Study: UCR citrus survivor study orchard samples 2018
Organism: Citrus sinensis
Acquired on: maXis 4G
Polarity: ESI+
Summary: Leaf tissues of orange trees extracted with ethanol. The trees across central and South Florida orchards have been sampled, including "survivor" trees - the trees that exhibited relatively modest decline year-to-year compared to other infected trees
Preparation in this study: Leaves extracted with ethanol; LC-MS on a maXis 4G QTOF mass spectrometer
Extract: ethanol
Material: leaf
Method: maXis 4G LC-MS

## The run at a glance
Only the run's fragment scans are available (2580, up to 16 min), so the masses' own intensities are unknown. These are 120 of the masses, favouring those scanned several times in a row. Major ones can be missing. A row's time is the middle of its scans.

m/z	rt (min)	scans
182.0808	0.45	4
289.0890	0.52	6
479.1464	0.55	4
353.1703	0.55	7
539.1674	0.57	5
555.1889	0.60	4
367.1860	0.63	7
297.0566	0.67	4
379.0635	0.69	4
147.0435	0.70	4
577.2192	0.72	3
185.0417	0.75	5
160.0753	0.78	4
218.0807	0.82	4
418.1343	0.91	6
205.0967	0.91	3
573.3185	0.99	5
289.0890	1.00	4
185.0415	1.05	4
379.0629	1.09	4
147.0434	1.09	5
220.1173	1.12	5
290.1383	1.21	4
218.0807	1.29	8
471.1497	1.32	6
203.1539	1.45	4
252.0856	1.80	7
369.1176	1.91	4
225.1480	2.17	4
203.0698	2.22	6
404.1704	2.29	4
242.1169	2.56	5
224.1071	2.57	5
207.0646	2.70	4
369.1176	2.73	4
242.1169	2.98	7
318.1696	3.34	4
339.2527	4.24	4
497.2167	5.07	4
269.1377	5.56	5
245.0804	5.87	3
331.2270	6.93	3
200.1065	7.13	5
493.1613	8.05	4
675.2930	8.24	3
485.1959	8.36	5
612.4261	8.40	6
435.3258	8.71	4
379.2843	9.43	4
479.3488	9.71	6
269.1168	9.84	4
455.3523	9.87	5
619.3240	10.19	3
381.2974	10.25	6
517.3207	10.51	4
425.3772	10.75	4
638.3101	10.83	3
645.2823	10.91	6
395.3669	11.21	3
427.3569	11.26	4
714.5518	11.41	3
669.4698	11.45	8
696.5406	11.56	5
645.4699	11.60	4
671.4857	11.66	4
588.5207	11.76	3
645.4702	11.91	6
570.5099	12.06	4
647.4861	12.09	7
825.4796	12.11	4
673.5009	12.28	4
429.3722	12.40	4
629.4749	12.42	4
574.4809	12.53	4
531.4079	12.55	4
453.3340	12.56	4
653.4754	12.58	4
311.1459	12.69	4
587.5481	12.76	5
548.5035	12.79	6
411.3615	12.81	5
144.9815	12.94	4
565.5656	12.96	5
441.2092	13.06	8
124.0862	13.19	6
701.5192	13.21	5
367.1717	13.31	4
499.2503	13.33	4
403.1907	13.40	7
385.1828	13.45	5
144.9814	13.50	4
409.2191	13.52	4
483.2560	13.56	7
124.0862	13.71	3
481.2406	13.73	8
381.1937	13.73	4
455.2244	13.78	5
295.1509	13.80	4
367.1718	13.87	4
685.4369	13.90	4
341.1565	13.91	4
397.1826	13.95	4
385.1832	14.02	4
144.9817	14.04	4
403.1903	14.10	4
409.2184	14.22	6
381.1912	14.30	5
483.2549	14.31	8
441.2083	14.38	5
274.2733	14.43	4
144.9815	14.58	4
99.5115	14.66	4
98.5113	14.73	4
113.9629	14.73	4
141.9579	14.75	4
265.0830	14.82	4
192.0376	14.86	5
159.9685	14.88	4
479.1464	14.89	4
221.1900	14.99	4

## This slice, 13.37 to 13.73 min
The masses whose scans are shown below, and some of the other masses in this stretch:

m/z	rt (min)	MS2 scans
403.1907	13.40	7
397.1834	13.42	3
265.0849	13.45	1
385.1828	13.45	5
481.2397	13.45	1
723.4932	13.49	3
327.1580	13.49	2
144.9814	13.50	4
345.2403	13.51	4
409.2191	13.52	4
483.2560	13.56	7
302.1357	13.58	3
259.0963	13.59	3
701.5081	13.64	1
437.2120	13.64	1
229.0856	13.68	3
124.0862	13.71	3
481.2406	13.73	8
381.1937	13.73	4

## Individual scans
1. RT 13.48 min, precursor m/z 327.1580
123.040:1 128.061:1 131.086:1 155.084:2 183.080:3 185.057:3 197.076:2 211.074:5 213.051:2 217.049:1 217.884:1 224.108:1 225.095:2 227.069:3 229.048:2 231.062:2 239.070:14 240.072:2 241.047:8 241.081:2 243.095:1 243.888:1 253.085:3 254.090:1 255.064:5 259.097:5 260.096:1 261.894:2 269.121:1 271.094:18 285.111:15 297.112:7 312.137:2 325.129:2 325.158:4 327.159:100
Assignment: C20H23O4+; most likely C20H22O4 as [M+H]+. No structure assigned.
Annotated peaks:
  155.084 C12H11+
  183.080 C13H11O+
  211.074 C14H11O2+
  217.049 C12H9O4+
  227.069 C14H11O3+
  229.048 C13H9O4+ (loss of C7H14)
  239.070 C15H11O3+ (loss of C5H12O)
  253.085 C16H13O3+ (loss of C4H10O)
  255.064 C15H11O4+ (loss of C5H12)
  271.094 C16H15O4+ (loss of C4H8)
  285.111 C17H17O4+ (loss of C3H6)
  297.112 C18H17O4+ (loss of C2H6)
  327.159 C20H23O4+ precursor
Candidates for C20H22O4 [M+H]+, with the chance of each:
  Dentatin, C=CC(C)(C)c1c2c(c(OC)c3ccc(=O)oc13)C=CC(C)(C)O2, p=29%
  C=CC(C)(C)c1c(OC)c2c(c3ccc(=O)oc13)OC(C)(C)C=C2, p=17%
  other, p=54%

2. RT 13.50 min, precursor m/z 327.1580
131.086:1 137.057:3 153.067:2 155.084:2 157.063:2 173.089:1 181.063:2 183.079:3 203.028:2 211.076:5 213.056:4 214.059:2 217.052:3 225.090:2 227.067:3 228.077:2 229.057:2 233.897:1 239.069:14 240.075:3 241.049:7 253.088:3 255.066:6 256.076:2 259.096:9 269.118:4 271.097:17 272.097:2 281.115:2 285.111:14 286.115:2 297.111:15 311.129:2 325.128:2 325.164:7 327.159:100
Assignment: Ion formula C20H23O4+; adduct and structure open. A better scan would help confirm this.

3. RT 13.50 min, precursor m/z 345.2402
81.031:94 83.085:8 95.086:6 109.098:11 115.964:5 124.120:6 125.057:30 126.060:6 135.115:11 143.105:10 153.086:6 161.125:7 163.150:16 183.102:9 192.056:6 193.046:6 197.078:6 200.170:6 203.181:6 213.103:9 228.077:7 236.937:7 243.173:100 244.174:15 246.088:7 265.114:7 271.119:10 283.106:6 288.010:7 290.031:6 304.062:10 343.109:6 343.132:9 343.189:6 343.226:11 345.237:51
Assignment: Best ion formula, uncertain: C20H34NaO3+. A better scan would help confirm this.
Annotated peaks:
  81.031 C3H6NaO+
  83.085 C6H11+
  95.086 C7H11+
  125.057 C5H10NaO2+
  135.115 C10H15+
  143.105 C8H15O2+
  183.102 C10H15O3+
  243.173 C17H23O+
  345.237 C20H34NaO3+ precursor

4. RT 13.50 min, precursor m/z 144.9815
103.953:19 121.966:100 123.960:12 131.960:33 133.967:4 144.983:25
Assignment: Reads as inorganic or metal-containing ion.

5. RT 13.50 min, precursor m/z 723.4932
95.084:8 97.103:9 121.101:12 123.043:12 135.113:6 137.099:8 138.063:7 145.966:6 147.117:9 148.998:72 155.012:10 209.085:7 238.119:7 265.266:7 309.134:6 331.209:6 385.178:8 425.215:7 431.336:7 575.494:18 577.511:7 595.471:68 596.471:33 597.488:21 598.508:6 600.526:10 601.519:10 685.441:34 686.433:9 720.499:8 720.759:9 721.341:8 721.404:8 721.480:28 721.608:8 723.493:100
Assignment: Best ion formula, uncertain: C39H73NaO8P+. A better scan would help confirm this.

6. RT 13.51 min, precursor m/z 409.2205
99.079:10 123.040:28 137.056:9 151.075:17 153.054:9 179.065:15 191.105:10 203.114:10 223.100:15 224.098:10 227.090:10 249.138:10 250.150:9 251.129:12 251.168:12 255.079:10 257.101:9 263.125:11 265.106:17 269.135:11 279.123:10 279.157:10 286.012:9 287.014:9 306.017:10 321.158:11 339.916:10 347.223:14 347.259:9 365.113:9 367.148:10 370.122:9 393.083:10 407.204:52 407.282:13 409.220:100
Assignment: Fragments with one fitting formula: 153.054 C8H9O3+, 151.075 C9H11O2+. No confident formula. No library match.

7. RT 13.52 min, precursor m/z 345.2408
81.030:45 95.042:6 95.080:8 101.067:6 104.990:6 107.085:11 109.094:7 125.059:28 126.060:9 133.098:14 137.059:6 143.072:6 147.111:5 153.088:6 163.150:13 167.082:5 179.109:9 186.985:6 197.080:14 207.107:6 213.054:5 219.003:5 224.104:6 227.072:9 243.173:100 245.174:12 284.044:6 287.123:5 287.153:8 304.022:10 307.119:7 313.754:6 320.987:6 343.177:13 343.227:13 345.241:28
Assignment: Best ion formula, uncertain: C22H33O3+.
Annotated peaks:
  107.085 C8H11+
  125.059 C7H9O2+
  137.059 C8H9O2+
  243.173 C17H23O+
  345.241 C22H33O3+ precursor

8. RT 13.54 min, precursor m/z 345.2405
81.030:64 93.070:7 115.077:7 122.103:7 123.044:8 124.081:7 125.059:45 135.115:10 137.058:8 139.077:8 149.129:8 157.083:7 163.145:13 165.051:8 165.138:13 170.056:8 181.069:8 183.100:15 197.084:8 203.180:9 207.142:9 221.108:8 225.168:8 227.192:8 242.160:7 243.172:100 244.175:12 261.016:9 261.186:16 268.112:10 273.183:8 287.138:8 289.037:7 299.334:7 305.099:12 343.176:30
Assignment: Best ion formula, uncertain: C20H34NaO3+. A better scan would help confirm this.
Annotated peaks:
  81.030 C3H6NaO+
  93.070 C7H9+
  123.044 C7H7O2+
  125.059 C7H9O2+
  135.115 C10H15+
  157.083 C6H14NaO3+
  165.051 C7H10NaO3+
  183.100 C10H15O3+
  243.172 C17H23O+

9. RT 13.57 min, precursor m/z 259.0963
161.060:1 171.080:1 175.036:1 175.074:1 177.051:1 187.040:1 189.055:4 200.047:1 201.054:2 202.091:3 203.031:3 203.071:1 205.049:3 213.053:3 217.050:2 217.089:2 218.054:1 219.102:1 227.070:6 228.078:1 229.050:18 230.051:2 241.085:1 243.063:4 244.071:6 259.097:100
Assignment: Precursor loses CH4O to 227.070, C2H6O to 213.053. No confident formula. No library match.

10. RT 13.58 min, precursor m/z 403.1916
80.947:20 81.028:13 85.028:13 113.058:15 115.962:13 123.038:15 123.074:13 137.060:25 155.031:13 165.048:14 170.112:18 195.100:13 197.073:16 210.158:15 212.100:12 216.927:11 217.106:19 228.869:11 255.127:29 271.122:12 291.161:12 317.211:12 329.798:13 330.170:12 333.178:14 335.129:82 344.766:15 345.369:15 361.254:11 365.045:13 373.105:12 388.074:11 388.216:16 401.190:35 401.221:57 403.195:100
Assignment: Precursor loses C5H8 to 335.129. Fragments with one fitting formula: 85.028 C4H5O2+. No confident formula. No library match.

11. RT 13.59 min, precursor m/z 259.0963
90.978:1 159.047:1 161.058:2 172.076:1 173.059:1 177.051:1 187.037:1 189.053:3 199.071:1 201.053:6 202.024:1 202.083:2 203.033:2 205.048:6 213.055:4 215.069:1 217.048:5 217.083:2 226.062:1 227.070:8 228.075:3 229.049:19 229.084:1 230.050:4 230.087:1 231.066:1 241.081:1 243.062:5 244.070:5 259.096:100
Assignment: Ion formula C15H15O4+; adduct and structure open. A better scan would help confirm this.

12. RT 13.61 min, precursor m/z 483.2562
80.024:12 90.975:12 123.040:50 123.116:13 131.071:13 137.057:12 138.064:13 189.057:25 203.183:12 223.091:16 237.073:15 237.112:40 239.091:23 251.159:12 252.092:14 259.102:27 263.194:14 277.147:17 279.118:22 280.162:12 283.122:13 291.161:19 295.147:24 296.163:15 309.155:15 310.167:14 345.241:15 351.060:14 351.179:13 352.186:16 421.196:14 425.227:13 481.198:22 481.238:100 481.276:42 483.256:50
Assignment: Fragments with one fitting formula: 123.116 C9H15+, 80.024 C3H2N3+. No confident formula. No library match.

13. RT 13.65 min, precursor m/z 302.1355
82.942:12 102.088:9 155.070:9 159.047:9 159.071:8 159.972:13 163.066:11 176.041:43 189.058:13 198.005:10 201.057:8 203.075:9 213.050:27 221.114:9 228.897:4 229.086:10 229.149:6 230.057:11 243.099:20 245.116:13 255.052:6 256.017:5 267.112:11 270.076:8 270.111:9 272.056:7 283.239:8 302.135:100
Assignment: Best ion formula, uncertain: C15H21NNaO4+.

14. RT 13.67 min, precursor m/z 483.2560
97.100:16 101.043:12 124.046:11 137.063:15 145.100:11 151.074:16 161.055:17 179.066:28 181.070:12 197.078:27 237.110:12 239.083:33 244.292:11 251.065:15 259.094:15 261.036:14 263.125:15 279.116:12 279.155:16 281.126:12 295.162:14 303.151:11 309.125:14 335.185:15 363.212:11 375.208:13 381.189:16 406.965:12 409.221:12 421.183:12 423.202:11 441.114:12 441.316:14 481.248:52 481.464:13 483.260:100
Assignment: Fragments with one fitting formula: 145.100 C11H13+, 97.100 C7H13+. No confident formula. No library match.

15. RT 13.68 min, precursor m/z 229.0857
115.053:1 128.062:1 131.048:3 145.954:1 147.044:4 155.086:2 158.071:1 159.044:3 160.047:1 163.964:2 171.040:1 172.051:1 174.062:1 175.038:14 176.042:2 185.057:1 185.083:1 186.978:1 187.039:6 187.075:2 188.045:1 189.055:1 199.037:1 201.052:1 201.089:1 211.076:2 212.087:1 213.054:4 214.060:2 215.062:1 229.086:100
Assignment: Ion formula C14H13O3+; adduct and structure open.
Annotated peaks:
  115.053 C9H7+
  131.048 C9H7O+ (loss of C5H6O2)
  147.044 C9H7O2+ (loss of C5H6O)
  159.044 C10H7O2+ (loss of C4H6O)
  175.038 C10H7O3+ (loss of C4H6)
  187.039 C11H7O3+ (loss of C3H6)
  187.075 C12H11O2+ (loss of C2H2O)
  201.089 C13H13O2+ (loss of CO)
  213.054 C13H9O3+ (loss of CH4)
  229.086 C14H13O3+ precursor

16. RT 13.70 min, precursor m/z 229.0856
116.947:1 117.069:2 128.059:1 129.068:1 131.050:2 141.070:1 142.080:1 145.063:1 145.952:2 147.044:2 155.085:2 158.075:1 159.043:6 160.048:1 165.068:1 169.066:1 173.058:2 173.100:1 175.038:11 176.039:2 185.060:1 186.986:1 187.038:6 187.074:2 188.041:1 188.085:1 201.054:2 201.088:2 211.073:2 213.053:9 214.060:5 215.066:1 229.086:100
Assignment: C14H13O3+; most likely C14H12O3 as [M+H]+. No structure assigned.
Annotated peaks:
  117.069 C9H9+
  141.070 C11H9+ (loss of C3H4O3)
  145.063 C10H9O+ (loss of C4H4O2)
  155.085 C12H11+ (loss of C2H2O3)
  159.043 C10H7O2+ (loss of C4H6O)
  173.058 C11H9O2+ (loss of C3H4O)
  175.038 C10H7O3+ (loss of C4H6)
  187.038 C11H7O3+ (loss of C3H6)
  187.074 C12H11O2+ (loss of C2H2O)
  201.054 C12H9O3+ (loss of C2H4)
  213.053 C13H9O3+ (loss of CH4)
  229.086 C14H13O3+ precursor
Candidates for C14H12O3 [M+H]+, with the chance of each:
  Seselin, CC1(C)C=Cc2c(ccc3ccc(=O)oc23)O1, p=19%
  Xanthyletin, CC1(C)C=Cc2cc3ccc(=O)oc3cc2O1, p=11%
  other, p=70%

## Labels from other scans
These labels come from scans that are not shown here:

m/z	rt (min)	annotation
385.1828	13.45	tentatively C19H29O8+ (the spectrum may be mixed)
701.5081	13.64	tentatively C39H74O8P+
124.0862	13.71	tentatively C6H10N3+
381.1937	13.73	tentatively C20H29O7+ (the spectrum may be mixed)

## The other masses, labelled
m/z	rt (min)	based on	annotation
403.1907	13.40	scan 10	no label
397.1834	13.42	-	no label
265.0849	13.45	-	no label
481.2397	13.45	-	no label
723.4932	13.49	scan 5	tentatively C39H73NaO8P+
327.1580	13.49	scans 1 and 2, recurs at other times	probably C20H22O4 [M+H]+ (perhaps background, or a peak's tail)
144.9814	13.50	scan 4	probably an inorganic or metal-containing ion
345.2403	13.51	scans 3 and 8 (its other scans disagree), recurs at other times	tentatively C20H34NaO3+ (perhaps background, or a peak's tail)
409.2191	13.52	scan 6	no label
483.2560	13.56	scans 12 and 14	no label
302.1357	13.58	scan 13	tentatively C15H21NNaO4+
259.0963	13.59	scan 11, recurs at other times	probably C15H15O4+ (perhaps background, or a peak's tail)
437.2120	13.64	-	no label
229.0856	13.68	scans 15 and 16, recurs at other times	probably C14H12O3 [M+H]+ (perhaps background, or a peak's tail)
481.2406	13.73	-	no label